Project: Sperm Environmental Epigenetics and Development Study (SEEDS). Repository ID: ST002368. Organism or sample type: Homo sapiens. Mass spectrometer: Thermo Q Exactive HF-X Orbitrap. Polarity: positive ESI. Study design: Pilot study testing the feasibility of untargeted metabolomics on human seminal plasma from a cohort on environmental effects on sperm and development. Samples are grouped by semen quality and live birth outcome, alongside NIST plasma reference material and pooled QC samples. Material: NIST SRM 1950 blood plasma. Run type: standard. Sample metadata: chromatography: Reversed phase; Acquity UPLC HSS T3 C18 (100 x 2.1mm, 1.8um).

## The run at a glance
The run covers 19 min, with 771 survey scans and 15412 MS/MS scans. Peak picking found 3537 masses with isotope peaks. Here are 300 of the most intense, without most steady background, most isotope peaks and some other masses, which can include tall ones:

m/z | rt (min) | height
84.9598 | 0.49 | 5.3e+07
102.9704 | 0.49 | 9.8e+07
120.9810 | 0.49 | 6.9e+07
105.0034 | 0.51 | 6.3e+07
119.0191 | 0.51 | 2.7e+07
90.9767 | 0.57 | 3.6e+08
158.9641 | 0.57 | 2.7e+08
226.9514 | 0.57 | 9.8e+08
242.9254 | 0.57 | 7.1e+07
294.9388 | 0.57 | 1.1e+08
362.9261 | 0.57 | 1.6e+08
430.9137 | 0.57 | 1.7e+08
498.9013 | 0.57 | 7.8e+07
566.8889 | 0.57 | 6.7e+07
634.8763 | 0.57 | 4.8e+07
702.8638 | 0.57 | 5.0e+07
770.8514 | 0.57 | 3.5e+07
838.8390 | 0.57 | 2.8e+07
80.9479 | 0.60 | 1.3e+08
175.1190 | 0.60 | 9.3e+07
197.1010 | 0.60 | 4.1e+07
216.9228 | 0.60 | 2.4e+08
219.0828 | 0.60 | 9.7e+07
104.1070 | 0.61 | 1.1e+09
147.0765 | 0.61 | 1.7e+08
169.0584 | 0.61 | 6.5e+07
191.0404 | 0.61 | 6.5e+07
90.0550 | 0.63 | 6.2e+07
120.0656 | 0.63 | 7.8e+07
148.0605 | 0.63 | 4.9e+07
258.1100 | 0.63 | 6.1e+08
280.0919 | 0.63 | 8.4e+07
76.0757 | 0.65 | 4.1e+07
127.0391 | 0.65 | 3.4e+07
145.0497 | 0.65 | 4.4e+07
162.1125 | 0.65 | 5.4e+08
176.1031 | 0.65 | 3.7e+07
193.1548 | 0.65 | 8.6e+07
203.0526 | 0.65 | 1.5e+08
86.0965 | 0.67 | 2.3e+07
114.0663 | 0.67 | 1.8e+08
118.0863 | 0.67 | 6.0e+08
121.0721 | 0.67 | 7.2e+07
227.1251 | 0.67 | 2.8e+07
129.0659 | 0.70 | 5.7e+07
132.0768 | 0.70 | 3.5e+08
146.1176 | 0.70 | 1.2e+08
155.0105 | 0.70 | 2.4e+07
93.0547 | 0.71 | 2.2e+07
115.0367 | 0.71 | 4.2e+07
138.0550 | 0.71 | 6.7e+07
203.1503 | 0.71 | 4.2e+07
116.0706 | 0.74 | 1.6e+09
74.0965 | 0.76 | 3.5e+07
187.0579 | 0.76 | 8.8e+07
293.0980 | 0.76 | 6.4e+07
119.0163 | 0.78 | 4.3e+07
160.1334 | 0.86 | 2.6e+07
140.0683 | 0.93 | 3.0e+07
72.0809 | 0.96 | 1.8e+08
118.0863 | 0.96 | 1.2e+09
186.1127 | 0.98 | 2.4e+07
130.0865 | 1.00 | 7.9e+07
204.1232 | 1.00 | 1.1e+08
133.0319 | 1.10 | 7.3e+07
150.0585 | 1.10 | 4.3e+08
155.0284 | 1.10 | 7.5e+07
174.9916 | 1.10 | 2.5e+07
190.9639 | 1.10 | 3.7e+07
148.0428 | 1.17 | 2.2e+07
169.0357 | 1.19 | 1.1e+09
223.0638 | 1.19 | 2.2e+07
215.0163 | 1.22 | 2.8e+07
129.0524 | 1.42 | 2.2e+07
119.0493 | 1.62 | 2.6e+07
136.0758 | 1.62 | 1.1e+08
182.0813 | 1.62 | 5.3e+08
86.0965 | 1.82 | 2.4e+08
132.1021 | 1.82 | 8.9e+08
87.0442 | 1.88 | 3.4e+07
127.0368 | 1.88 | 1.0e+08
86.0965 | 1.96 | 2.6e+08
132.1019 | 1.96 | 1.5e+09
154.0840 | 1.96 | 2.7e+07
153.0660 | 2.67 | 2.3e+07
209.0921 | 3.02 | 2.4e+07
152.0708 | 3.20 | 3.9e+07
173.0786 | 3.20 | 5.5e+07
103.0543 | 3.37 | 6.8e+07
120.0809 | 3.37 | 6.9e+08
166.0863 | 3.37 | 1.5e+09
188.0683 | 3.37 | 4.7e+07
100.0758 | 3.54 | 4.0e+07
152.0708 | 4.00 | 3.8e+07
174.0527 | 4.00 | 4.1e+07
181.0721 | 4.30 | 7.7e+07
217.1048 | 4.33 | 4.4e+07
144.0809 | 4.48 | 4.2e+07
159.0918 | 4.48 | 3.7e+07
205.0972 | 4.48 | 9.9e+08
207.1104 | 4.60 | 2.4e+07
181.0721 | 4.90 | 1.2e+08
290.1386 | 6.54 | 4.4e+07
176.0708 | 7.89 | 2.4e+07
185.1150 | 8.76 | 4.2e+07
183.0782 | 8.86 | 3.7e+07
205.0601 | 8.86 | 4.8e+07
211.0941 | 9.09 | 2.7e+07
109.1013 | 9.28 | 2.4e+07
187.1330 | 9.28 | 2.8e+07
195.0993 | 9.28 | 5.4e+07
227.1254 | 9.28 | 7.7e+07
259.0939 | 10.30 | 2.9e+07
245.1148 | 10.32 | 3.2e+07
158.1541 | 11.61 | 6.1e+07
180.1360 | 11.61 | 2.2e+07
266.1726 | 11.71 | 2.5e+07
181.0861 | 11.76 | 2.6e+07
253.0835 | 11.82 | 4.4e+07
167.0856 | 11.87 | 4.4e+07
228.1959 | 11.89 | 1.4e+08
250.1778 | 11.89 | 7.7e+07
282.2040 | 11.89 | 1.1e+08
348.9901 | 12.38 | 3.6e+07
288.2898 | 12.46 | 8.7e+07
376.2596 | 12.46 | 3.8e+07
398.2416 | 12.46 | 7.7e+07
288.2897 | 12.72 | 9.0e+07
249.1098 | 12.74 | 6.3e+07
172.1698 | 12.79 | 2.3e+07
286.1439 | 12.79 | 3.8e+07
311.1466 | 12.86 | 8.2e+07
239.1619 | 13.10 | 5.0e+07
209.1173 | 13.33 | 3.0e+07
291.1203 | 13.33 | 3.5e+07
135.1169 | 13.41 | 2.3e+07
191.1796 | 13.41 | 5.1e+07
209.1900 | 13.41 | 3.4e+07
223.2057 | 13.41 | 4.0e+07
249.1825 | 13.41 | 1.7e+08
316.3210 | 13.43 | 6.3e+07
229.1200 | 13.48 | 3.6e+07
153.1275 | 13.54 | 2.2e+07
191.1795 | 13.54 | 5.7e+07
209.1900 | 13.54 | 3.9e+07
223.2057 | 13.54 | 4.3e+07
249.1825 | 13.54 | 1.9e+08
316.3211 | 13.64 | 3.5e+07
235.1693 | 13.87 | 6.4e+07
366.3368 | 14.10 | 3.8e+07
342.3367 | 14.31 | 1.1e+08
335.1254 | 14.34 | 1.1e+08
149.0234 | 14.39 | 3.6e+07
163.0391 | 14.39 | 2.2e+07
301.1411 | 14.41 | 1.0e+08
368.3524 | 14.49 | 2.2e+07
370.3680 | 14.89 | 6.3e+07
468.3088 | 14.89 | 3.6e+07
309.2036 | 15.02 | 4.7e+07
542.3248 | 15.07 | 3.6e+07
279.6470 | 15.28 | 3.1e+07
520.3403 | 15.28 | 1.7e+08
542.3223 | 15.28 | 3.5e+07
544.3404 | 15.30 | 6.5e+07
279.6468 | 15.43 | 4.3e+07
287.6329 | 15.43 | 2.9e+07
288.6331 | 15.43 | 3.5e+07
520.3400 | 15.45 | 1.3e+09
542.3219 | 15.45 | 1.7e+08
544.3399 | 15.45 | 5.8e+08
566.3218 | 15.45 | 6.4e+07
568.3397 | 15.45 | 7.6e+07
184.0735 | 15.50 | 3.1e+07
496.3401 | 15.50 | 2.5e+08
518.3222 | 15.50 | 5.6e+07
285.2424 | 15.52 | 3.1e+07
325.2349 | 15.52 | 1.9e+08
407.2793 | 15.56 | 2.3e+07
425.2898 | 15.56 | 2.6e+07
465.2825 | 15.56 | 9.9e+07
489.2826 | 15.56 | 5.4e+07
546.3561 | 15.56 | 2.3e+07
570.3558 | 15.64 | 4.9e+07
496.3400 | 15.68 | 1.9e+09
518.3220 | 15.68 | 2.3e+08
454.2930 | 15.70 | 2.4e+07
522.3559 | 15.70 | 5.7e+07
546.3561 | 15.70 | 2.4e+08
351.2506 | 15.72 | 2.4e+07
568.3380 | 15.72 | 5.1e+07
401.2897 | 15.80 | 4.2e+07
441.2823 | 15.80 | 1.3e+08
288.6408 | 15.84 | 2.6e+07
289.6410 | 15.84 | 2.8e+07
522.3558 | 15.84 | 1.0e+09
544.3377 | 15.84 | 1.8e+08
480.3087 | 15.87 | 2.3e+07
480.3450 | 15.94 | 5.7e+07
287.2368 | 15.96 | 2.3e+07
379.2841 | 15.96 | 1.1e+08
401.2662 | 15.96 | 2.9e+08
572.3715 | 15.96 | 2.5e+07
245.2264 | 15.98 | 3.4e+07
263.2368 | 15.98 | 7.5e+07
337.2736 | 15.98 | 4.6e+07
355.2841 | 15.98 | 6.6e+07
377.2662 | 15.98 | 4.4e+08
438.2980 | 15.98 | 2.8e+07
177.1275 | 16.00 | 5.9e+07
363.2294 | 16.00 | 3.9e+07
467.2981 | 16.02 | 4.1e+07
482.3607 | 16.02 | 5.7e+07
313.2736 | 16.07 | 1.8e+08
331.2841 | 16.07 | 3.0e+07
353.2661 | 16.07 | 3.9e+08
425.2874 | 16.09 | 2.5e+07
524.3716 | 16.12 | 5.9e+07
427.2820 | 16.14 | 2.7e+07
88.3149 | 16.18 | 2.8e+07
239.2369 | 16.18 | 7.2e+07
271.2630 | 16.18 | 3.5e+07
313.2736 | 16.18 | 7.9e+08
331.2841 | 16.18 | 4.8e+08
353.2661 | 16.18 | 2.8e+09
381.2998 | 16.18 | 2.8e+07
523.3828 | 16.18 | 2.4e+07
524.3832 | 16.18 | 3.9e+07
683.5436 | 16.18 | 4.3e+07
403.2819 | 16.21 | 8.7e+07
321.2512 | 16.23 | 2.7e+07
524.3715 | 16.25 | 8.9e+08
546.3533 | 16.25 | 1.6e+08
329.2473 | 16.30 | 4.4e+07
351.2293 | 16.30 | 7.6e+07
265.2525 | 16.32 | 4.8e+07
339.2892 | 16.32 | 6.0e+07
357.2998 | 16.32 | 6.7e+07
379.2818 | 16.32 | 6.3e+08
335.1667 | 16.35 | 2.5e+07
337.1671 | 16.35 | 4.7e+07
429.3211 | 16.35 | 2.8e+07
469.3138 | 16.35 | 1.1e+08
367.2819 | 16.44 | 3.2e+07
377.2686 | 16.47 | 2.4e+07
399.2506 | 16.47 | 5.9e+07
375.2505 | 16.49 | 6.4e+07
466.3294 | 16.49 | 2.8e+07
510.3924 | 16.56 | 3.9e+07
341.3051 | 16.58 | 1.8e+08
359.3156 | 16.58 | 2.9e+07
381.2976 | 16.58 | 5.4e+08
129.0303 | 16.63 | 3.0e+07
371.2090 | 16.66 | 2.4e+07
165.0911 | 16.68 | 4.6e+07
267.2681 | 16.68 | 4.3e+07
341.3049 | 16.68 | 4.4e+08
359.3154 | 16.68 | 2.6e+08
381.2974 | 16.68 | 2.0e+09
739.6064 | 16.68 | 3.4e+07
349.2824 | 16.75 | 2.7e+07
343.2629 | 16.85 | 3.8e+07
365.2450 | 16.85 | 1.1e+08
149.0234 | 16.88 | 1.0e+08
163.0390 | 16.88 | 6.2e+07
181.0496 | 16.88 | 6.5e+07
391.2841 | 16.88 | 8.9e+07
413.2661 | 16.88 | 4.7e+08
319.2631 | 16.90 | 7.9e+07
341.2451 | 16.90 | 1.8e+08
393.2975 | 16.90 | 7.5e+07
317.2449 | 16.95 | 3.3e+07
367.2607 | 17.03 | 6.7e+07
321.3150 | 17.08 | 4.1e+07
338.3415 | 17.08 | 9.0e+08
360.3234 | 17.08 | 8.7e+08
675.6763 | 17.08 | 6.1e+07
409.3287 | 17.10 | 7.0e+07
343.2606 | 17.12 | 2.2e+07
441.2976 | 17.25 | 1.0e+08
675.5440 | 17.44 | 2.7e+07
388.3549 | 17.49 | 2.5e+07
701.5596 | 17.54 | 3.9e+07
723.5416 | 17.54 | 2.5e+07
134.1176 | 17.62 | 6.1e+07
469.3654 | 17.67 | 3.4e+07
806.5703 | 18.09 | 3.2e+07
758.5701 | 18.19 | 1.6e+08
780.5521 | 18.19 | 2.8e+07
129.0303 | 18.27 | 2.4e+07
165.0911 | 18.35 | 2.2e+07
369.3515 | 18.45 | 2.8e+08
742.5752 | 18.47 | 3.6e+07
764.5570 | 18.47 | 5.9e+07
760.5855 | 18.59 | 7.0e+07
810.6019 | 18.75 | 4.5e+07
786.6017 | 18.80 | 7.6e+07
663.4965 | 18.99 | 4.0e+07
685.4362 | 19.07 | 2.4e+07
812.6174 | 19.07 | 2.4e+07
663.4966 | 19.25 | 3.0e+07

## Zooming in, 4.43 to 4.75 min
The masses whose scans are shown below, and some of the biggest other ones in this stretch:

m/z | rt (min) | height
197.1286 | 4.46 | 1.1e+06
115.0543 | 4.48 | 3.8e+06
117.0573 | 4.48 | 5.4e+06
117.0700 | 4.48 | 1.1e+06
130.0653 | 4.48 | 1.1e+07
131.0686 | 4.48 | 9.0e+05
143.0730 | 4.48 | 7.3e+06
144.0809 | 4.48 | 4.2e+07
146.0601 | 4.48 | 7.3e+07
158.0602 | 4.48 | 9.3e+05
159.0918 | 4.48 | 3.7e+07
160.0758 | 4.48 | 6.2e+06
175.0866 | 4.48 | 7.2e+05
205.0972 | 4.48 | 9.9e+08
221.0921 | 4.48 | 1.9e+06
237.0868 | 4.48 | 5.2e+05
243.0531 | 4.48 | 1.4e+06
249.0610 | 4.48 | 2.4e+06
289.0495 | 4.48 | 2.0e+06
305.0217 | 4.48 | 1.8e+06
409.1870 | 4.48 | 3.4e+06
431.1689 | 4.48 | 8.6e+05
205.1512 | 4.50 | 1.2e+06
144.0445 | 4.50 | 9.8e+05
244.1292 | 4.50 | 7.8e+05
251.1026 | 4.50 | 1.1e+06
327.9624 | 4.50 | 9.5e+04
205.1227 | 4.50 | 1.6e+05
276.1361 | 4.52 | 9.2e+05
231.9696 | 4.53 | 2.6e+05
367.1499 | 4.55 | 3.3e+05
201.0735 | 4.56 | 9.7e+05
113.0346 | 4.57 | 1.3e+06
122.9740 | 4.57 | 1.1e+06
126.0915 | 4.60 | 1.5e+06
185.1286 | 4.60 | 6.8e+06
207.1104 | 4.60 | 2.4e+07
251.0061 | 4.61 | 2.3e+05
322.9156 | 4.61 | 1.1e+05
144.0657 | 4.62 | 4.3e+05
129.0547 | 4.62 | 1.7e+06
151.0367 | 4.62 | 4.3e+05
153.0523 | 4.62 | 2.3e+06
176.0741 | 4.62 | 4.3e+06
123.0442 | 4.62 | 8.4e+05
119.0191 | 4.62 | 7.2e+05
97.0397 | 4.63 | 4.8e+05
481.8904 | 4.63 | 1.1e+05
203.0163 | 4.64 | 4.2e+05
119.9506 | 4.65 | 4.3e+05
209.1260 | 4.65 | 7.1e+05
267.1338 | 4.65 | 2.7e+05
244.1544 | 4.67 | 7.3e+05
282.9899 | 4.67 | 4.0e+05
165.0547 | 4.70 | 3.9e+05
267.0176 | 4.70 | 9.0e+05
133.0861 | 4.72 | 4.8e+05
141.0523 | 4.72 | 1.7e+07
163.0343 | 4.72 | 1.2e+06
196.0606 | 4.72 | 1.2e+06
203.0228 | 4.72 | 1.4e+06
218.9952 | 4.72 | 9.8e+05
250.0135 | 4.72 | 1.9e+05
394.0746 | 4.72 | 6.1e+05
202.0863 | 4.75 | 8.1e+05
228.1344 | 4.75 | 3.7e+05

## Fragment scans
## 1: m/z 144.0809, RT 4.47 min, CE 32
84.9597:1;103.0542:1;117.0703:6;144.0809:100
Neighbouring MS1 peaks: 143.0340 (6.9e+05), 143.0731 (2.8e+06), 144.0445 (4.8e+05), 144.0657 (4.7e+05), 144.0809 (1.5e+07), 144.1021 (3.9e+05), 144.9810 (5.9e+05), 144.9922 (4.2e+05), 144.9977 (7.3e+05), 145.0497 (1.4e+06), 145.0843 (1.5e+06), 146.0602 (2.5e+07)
The ion is C10H10N+. Possibly formed in the source. Estimated probability 1.00.
Peaks: 144.0809 = precursor | 117.0703 = C9H9+ loss of HCN | 103.0542 = C8H7+ loss of C2H3N

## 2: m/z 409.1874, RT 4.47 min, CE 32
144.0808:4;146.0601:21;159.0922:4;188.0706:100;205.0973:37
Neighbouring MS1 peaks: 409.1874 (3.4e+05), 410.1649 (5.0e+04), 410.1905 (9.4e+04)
The ion is C22H25N4O4+. Estimated probability 0.99. Likely class: Indoles and derivatives.
Peaks: 205.0973 = C11H13N2O2+ | 188.0706 = C11H10NO2+ | 159.0922 = C10H11N2+ | 146.0601 = C9H8NO+

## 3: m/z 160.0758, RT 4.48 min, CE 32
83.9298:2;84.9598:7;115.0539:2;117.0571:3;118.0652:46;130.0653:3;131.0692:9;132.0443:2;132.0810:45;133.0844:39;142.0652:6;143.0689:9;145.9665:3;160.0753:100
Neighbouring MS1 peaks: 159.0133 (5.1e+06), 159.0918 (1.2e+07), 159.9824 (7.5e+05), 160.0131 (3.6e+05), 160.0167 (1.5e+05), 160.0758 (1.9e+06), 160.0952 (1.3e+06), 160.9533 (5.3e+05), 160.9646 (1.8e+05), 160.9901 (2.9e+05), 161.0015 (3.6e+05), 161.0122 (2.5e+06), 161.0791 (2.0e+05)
The ion is C10H10NO+. Another ion of the same compound would help confirm this. Estimated probability 0.93.
Peaks: 160.0753 = precursor | 142.0652 = C10H8N+ loss of H2O | 132.0810 = C9H10N+ loss of CO | 132.0443 = C8H6NO+ loss of C2H4 | 130.0653 = C9H8N+ loss of CH2O | 118.0652 = C8H8N+ loss of C2H2O | 115.0539 = C9H7+ loss of CH3NO

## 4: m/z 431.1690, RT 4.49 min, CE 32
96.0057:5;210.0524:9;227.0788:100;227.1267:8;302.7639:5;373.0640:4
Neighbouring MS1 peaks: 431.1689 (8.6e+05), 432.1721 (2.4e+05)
The ion is C22H24N4NaO4+. Estimated probability 0.98.
Peaks: 227.1267 = C11H16N4Na+ | 227.0788 = C11H12N2NaO2+ | 210.0524 = C11H9NNaO2+ | 96.0057 = C2H3NNaO2+

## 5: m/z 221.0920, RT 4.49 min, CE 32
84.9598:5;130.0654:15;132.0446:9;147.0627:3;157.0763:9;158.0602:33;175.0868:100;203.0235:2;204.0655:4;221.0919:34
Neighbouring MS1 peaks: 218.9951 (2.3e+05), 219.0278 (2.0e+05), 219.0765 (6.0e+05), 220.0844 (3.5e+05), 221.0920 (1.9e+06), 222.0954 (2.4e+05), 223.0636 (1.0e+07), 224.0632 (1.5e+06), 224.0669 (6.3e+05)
Ion C11H13N2O3+, likely [M+H]+ of C11H12N2O3; structure open. Estimated probability 0.97. Likely class: Indoles and derivatives.
Chance of each structure for C11H12N2O3 [M+H]+: Oxindolylalanine, NC(CC1C(=O)Nc2ccccc21)C(=O)O 38% | O=C(O)C1CC2c3ccccc3NOC2N1 4% | 2-(3-amino-2-oxo-3,4-dihydro-1H-quinolin-4-yl)acetic acid, NC1C(=O)Nc2ccccc2C1CC(=O)O 4% | O=C(O)C1CC2(O)c3ccccc3NC2N1 3% | none of these 51%
Peaks: 221.0919 = precursor | 204.0655 = C11H10NO3+ loss of NH3 | 175.0868 = C10H11N2O+ loss of CH2O2 | 158.0602 = C10H8NO+ loss of CH5NO2 | 157.0763 = C10H9N2+ loss of CH2O2 + H2O | 132.0446 = C8H6NO+ loss of C3H7NO2 | 130.0654 = C9H8N+ loss of C2H5NO3

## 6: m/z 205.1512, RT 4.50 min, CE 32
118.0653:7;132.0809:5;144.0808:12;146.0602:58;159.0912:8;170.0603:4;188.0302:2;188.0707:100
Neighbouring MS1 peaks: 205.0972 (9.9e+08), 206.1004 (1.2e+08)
No confident formula. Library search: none. The spectrum may be mixed.

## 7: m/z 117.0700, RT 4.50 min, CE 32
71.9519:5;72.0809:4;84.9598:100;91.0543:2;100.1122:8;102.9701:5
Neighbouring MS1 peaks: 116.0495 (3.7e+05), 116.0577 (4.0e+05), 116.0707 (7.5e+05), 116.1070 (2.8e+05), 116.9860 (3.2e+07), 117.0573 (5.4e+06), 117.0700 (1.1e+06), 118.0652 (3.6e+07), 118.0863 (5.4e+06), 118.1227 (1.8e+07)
The ion is C9H9+. Possibly formed in the source. Much of the strong signal is not assigned to this ion. The spectrum may be mixed.

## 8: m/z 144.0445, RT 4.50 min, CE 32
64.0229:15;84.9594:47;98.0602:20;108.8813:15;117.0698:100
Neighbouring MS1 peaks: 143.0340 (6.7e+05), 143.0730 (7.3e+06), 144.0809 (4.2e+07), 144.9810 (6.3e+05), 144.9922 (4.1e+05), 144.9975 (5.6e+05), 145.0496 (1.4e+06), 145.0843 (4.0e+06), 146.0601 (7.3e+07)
No confident formula. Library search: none. The spectrum may be mixed.

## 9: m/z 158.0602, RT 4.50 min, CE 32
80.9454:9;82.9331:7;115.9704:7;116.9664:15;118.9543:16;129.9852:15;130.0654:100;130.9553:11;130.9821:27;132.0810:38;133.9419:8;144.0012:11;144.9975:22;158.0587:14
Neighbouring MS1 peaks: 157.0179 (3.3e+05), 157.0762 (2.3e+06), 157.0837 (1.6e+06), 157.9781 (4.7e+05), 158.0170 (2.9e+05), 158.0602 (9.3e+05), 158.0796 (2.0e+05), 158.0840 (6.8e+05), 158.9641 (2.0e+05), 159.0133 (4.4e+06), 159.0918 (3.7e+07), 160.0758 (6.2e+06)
Elutes with scan 5, whose fragments include this mass, so it may be a piece formed before the scan. From this scan alone: The ion is C10H8NO+. Possibly formed in the source. The spectrum may be mixed.

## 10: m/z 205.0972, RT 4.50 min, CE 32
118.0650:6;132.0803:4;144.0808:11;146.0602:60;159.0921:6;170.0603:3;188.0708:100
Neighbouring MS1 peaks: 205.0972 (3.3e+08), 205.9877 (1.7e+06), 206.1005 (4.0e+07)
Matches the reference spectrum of Tryptophan. Formula C11H12N2O2, ion [M+H]+, structure NC(Cc1c[nH]c2ccccc12)C(=O)O. Could also be O=C(O)CNCc1c[nH]c2ccccc12. Belongs to Organoheterocyclic compounds / Indoles and derivatives.
Peaks: 188.0708 = C11H10NO2+ loss of NH3 | 170.0603 = C11H8NO+ loss of H2O + NH3 | 159.0921 = C10H11N2+ loss of CH2O2 | 146.0602 = C9H8NO+ loss of C2H5NO | 144.0808 = C10H10N+ loss of CH3NO2 | 132.0803 = C9H10N+ loss of C2H3NO2 | 118.0650 = C8H8N+ loss of C3H5NO2

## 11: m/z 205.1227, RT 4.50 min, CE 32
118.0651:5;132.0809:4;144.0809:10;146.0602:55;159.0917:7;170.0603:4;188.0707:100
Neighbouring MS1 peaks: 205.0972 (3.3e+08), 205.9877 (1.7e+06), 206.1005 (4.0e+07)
Fragments with one fitting formula: 159.0917 C10H11N2+, 144.0809 C10H10N+. No confident formula. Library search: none. The spectrum may be mixed.

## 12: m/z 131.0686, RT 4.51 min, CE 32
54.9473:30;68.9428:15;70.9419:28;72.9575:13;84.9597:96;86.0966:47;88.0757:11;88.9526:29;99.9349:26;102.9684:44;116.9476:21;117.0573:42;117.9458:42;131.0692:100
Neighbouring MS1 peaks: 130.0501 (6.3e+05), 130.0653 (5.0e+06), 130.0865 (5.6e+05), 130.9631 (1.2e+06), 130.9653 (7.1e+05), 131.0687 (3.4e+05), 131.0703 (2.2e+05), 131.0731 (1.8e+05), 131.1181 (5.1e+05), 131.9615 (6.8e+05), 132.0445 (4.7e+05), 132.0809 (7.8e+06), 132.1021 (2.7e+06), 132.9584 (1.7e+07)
No confident formula. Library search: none. The spectrum may be mixed.

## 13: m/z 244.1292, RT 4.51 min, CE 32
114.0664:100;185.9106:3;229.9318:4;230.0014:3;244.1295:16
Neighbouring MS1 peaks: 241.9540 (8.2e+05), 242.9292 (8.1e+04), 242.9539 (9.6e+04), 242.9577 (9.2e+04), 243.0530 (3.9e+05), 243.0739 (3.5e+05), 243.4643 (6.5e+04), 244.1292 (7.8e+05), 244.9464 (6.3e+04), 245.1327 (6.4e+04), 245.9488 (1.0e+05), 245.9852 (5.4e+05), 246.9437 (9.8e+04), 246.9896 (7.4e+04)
Fragments with one fitting formula: 114.0664 C4H8N3O+. Ranked ion formulas (unconfirmed): C10H18N3O4+ 0.29. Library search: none.

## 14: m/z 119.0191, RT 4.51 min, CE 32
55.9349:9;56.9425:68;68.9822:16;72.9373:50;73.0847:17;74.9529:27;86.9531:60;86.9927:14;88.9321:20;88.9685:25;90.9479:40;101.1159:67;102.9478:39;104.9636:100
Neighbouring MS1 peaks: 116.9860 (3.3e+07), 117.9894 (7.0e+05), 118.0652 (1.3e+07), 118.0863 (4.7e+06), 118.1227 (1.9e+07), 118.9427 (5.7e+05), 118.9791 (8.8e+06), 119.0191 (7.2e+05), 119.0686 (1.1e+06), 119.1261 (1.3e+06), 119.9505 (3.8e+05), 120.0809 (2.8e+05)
Likely inorganic or metal-containing ion. Estimated probability 0.80. The spectrum may be mixed.

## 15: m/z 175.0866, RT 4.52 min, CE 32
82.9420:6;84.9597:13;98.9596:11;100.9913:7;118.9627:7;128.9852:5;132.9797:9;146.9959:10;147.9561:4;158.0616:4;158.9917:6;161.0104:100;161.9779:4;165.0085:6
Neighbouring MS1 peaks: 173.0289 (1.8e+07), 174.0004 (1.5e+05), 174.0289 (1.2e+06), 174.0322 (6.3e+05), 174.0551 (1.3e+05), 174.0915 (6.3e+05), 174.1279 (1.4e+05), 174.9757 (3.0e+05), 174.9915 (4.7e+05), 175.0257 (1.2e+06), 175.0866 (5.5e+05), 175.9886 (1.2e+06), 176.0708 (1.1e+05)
Appears at about the same time as scan 5, whose fragments include this mass, so it may be a piece broken off in the ion source. Without that clue: The ion is C10H11N2O+. Possibly formed in the source. Much of the strong signal is not assigned to this ion. The spectrum may be mixed.

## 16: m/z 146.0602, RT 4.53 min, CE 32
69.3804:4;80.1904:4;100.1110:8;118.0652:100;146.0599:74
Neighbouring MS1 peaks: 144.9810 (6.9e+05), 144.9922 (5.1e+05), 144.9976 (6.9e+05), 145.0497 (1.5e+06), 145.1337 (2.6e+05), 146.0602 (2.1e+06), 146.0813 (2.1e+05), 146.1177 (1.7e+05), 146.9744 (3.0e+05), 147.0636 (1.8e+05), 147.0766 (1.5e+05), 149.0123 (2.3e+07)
Elutes with scan 10, whose fragments include this mass, so it may be a piece broken off in the ion source. Without that clue: The ion is C9H8NO+. A better scan would help confirm this. Estimated probability 0.98.
Peaks: 146.0599 = precursor | 118.0652 = C8H8N+ loss of CO

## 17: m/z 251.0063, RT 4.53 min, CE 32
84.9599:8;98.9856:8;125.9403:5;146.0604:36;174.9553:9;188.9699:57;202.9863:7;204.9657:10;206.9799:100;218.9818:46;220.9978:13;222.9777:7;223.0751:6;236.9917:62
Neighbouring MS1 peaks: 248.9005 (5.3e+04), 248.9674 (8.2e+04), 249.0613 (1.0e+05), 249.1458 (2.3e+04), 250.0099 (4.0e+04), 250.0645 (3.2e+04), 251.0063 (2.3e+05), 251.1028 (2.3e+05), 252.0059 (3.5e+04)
Likely inorganic or metal-containing ion. Estimated probability 0.80. The spectrum may be mixed.

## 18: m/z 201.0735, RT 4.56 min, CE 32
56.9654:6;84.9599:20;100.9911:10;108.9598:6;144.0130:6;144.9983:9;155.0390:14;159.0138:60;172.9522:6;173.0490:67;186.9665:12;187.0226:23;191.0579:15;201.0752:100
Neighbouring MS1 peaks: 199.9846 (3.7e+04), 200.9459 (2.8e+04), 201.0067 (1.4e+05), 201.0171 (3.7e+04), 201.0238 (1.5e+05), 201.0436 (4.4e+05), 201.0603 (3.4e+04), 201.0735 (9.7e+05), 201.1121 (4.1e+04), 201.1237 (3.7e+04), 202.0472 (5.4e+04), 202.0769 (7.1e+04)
Reads as calcium adduct ion (CaC7H17N2S+). Estimated probability 0.52. The spectrum may be mixed.

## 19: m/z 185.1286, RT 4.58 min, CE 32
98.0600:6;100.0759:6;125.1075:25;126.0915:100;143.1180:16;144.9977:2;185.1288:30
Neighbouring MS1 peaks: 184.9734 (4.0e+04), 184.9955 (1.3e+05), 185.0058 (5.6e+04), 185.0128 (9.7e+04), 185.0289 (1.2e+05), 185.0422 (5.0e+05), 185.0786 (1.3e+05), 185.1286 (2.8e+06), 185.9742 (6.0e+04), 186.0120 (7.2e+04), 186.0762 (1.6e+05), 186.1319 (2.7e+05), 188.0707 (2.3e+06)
The ion is C9H17N2O2+. Estimated probability 1.00. Likely class: Pyrrolidines.
Peaks: 185.1288 = precursor | 143.1180 = C7H15N2O+ loss of C2H2O | 126.0915 = C7H12NO+ loss of C2H5NO | 125.1075 = C7H13N2+ loss of C2H4O2 | 100.0759 = C5H10NO+ loss of C4H7NO | 98.0600 = C5H8NO+ loss of C4H9NO

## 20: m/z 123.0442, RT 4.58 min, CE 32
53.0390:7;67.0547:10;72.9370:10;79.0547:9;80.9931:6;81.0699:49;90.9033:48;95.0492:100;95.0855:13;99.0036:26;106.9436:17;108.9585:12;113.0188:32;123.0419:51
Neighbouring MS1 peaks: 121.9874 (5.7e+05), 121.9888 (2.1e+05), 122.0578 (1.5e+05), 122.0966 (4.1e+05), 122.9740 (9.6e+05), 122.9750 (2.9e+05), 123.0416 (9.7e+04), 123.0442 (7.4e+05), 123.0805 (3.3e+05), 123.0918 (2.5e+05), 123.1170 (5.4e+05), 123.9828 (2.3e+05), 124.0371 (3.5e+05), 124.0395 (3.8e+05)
Precursor loses CO to 95.0492. Fragments with one fitting formula: 95.0492 C6H7O+, 79.0547 C6H7+, 67.0547 C5H7+, 53.0390 C4H5+. No confident formula. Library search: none. The spectrum may be mixed.

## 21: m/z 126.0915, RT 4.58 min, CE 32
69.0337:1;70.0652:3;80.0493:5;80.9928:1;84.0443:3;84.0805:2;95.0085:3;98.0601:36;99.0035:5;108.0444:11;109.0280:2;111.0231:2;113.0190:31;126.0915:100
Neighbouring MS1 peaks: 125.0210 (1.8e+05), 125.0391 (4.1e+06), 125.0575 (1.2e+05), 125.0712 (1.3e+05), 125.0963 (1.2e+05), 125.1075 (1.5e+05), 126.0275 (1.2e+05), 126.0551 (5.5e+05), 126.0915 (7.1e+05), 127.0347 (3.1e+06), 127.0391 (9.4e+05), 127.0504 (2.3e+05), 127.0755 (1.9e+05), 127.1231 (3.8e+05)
Best ion formula, uncertain: C7H12NO+. Possibly formed in the source. The spectrum may be mixed.

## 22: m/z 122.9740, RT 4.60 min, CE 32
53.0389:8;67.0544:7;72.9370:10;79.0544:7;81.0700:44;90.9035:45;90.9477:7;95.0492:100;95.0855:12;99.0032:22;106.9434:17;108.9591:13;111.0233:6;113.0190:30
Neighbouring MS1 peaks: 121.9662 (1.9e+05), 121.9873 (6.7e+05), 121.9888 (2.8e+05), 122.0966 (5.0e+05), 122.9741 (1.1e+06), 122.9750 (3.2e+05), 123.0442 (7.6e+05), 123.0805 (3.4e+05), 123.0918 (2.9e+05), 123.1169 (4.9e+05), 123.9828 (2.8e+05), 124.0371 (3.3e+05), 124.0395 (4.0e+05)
No confident formula. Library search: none. The spectrum may be mixed.

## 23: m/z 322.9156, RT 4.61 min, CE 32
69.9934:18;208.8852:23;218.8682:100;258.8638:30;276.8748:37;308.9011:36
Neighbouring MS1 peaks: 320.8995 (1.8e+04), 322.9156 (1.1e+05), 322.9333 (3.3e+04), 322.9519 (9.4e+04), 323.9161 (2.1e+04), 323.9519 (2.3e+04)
Likely inorganic or metal-containing ion. Estimated probability 0.80. The spectrum may be mixed.

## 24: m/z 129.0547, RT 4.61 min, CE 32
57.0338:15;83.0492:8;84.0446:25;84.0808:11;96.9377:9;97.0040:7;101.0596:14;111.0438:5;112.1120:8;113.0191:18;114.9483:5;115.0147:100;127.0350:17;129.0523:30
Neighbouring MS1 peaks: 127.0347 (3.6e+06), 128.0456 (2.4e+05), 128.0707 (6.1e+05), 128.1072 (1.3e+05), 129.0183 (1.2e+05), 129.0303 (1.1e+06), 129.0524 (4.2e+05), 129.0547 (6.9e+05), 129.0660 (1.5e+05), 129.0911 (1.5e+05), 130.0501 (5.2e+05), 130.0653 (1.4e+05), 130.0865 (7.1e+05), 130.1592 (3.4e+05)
Fragments with one fitting formula: 101.0596 C5H9O2+, 84.0446 C4H6NO+, 83.0492 C5H7O+, 57.0338 C3H5O+. Often a marker: 84.0446 (glutamate or glutamine fragment); isomers are possible. No confident formula. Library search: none. The spectrum may be mixed.

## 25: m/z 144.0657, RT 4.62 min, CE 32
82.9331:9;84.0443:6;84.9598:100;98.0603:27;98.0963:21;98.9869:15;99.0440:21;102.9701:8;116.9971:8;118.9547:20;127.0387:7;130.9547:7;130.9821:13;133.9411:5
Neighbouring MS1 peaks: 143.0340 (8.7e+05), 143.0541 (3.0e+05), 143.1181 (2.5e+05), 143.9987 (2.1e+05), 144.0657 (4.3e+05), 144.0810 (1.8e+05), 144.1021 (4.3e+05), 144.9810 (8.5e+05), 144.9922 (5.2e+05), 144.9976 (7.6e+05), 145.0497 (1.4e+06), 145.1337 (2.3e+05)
Best ion formula, uncertain: C6H10NO3+. Another ion of the same compound would help confirm this. Much of the strong signal is not assigned to this ion. The spectrum may be mixed.

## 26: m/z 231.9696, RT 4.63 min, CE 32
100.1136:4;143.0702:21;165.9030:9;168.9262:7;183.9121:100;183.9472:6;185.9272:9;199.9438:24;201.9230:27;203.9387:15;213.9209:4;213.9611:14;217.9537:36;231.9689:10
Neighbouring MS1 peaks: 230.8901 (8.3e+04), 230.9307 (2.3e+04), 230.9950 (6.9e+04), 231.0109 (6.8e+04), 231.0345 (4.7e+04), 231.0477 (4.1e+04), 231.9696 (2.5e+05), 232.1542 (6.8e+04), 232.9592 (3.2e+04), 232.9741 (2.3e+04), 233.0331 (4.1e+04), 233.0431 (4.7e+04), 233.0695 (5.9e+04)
Likely inorganic or metal-containing ion. Estimated probability 0.80.

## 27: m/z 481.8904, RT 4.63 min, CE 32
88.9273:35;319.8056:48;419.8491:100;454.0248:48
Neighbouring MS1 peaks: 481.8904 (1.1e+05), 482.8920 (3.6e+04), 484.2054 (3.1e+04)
Likely inorganic or metal-containing ion. Estimated probability 0.65.

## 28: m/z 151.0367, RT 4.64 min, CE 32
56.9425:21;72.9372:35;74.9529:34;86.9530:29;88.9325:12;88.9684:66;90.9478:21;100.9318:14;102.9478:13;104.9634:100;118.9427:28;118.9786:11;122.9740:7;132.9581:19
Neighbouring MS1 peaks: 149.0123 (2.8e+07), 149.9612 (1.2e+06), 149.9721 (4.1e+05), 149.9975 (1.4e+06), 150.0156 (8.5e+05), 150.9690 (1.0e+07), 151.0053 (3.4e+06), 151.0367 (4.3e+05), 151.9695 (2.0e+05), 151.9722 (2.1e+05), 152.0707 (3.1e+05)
Likely inorganic or metal-containing ion. Estimated probability 0.80. The spectrum may be mixed.

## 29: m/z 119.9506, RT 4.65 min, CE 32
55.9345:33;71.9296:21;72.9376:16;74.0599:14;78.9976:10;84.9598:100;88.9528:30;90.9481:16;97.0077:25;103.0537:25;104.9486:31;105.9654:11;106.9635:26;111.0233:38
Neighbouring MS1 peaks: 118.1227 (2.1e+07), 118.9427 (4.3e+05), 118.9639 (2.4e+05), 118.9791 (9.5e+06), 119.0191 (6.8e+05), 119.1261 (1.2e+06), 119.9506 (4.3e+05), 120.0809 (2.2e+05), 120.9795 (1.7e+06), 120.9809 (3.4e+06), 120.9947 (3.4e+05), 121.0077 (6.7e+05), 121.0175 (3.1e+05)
Likely inorganic or metal-containing ion. Estimated probability 0.80. The spectrum may be mixed.

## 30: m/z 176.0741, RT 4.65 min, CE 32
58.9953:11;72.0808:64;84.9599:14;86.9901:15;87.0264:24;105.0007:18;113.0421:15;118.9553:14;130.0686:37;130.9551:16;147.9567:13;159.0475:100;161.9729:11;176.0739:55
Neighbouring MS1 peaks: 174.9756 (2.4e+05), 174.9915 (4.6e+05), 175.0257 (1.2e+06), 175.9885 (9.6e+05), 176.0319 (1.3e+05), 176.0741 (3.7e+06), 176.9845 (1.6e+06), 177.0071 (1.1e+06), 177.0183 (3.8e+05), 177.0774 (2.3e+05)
Ion C7H14NO2S+, likely [M+H]+ of C7H13NO2S; structure open. Estimated probability 1.00. Likely class: Carboxylic acids and derivatives.
Chance of each structure for C7H13NO2S [M+H]+: 2-propyl-1,3-thiazolidine-4-carboxylic acid, CCCC1NC(C(=O)O)CS1 6% | 2-propan-2-yl-1,3-thiazolidine-4-carboxylic acid, CC(C)C1NC(C(=O)O)CS1 5% | none of these 89%
Peaks: 176.0739 = precursor | 159.0475 = C7H11O2S+ loss of NH3 | 130.0686 = C6H12NS+ loss of CH2O2 | 113.0421 = C6H9S+ loss of CH5NO2 | 105.0007 = C3H5O2S+ loss of C4H9N | 87.0264 = C4H7S+ loss of C3H7NO2 | 86.9901 = C3H3OS+ loss of C4H11NO | 72.0808 = C4H10N+ | 58.9953 = C2H3S+

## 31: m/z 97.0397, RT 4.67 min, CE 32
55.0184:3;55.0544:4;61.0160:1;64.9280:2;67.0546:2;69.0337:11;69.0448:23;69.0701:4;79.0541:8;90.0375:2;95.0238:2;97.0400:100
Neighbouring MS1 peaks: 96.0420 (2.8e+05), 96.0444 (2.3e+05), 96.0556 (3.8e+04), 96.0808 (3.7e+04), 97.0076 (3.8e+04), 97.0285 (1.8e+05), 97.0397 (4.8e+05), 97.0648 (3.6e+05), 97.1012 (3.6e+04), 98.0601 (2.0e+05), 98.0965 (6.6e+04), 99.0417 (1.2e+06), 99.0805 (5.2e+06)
Ion C4H5N2O+, likely [M+H]+ of C4H4N2O; structure open. The spectrum may be mixed.

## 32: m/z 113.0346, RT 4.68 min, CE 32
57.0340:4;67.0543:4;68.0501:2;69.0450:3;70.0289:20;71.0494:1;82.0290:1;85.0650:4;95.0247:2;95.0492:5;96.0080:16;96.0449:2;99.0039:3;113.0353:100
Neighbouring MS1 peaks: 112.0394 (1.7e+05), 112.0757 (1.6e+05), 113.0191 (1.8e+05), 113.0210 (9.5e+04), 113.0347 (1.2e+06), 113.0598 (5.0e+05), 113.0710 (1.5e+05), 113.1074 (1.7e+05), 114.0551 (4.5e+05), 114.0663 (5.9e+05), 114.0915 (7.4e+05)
Likely Uracil, O=c1cc[nH]c(=O)[nH]1 or a close isomer (C4H4N2O2, [M+H]+). Estimated probability 0.78. Likely class: Diazines. The spectrum may be mixed.
Chance of each structure for C4H4N2O2 [M+H]+: Uracil, O=c1cc[nH]c(=O)[nH]1 39% | none of these 61%
Peaks: 113.0353 = precursor | 96.0080 = C4H2NO2+ loss of NH3 | 95.0247 = C4H3N2O+ loss of H2O | 70.0289 = C3H4NO+ loss of HNCO | 69.0450 = C3H5N2+ loss of CO2 | 57.0340 = C3H5O+ loss of CN2O

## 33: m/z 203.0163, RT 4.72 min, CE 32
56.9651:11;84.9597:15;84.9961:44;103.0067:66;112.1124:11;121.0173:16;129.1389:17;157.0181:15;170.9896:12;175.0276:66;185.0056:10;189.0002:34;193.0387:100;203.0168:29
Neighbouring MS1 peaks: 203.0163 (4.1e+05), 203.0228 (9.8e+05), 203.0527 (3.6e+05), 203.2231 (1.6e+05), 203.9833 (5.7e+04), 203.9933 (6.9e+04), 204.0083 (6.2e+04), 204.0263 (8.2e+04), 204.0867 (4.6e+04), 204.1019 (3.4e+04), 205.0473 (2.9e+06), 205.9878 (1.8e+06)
The ion is C5H8NaO7+. A better scan would help confirm this. Much of the strong signal is not assigned to this ion. The spectrum may be mixed.

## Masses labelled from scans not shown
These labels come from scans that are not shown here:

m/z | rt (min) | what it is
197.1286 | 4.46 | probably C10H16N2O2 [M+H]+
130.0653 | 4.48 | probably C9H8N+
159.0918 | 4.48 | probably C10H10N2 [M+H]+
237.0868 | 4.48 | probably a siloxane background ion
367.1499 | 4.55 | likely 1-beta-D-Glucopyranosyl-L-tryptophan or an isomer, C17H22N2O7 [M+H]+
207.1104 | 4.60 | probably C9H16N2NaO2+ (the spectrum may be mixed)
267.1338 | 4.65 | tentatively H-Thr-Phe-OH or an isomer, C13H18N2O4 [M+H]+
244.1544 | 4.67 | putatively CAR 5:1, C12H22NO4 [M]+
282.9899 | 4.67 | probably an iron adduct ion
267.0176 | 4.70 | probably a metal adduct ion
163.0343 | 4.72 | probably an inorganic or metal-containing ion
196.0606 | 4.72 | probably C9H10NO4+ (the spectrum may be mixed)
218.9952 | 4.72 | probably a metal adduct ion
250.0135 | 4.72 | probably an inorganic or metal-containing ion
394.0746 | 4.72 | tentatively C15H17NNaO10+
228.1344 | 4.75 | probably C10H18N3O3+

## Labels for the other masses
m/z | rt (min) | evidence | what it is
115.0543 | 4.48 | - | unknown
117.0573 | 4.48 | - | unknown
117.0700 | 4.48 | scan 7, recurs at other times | probably C9H9+ (the spectrum may be mixed) (perhaps background, or a peak's tail)
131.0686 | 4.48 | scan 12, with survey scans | probably an isotope peak of 130.0653
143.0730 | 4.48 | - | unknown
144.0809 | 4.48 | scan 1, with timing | C10H10N+, probably an in-source fragment of the molecule that gives 205.0972 (putatively Tryptophan or an isomer)
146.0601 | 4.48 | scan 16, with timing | C9H8NO+, probably an in-source fragment of the molecule that gives 205.0972 (putatively Tryptophan or an isomer)
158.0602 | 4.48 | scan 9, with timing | C10H8NO+, probably an in-source fragment of the molecule that gives 221.0921 (C11H12N2O3)
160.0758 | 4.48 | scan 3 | probably C10H10NO+
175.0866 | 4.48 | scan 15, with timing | C10H11N2O+, probably an in-source fragment of the molecule that gives 221.0921 (C11H12N2O3)
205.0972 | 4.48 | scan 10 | putatively Tryptophan or an isomer, C11H12N2O2 [M+H]+
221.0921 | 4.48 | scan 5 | probably C11H12N2O3 [M+H]+
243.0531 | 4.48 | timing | probably [M+K]+ of the molecule that gives 205.0972 (putatively Tryptophan or an isomer)
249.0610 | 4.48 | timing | probably [M+2Na-H]+ of the molecule that gives 205.0972 (putatively Tryptophan or an isomer)
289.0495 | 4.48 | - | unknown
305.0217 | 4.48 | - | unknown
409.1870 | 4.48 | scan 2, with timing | probably [2M+H]+ of the molecule that gives 205.0972 (putatively Tryptophan or an isomer)
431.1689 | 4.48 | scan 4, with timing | probably [2M+Na]+ of the molecule that gives 205.0972 (putatively Tryptophan or an isomer)
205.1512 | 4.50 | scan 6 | unknown
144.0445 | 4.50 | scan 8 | unknown
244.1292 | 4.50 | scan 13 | unknown
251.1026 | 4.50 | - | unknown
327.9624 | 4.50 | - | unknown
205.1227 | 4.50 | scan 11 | unknown
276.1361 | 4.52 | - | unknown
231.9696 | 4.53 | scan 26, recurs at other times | probably an inorganic or metal-containing ion (perhaps background, or a peak's tail)
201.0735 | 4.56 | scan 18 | probably a calcium adduct ion
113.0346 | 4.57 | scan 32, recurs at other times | likely Uracil or an isomer, C4H4N2O2 [M+H]+ (the spectrum may be mixed) (perhaps background, or a peak's tail)
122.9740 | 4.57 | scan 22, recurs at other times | unknown (perhaps background, or a peak's tail)
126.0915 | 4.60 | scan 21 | tentatively C7H12NO+ (the spectrum may be mixed)
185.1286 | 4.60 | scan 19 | C9H17N2O2+
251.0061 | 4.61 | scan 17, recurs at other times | probably an inorganic or metal-containing ion (perhaps background, or a peak's tail)
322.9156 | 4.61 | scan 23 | probably an inorganic or metal-containing ion
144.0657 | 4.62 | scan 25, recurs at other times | tentatively C6H10NO3+ (the spectrum may be mixed) (perhaps background, or a peak's tail)
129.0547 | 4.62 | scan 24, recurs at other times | unknown (perhaps background, or a peak's tail)
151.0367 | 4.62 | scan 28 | probably an inorganic or metal-containing ion
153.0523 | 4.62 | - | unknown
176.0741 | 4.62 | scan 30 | probably C7H13NO2S [M+H]+
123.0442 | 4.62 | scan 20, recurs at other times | unknown (perhaps background, or a peak's tail)
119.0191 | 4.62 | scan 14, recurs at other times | probably an inorganic or metal-containing ion (perhaps background, or a peak's tail)
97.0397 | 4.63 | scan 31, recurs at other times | probably C4H4N2O [M+H]+ (the spectrum may be mixed) (perhaps background, or a peak's tail)
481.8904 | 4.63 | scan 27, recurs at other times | probably an inorganic or metal-containing ion (perhaps background, or a peak's tail)
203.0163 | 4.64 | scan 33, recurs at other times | probably C5H8NaO7+ (the spectrum may be mixed) (perhaps background, or a peak's tail)
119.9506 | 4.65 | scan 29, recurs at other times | probably an inorganic or metal-containing ion (perhaps background, or a peak's tail)
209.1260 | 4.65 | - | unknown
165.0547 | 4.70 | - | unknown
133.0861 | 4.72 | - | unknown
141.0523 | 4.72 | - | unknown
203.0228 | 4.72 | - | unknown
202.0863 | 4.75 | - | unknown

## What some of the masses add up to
- At 4.48 min, 7 masses probably come from one molecule, putatively Tryptophan or an isomer (C11H12N2O2): 205.0972 [M+H]+, 243.0531 [M+K]+, 249.0610 [M+2Na-H]+, 409.1870 [2M+H]+, 431.1689 [2M+Na]+, 144.0809 fragment and 146.0601 fragment.
- At 4.48 min, 3 masses probably come from one molecule, C11H12N2O3: 221.0921 [M+H]+, 158.0602 fragment and 175.0866 fragment.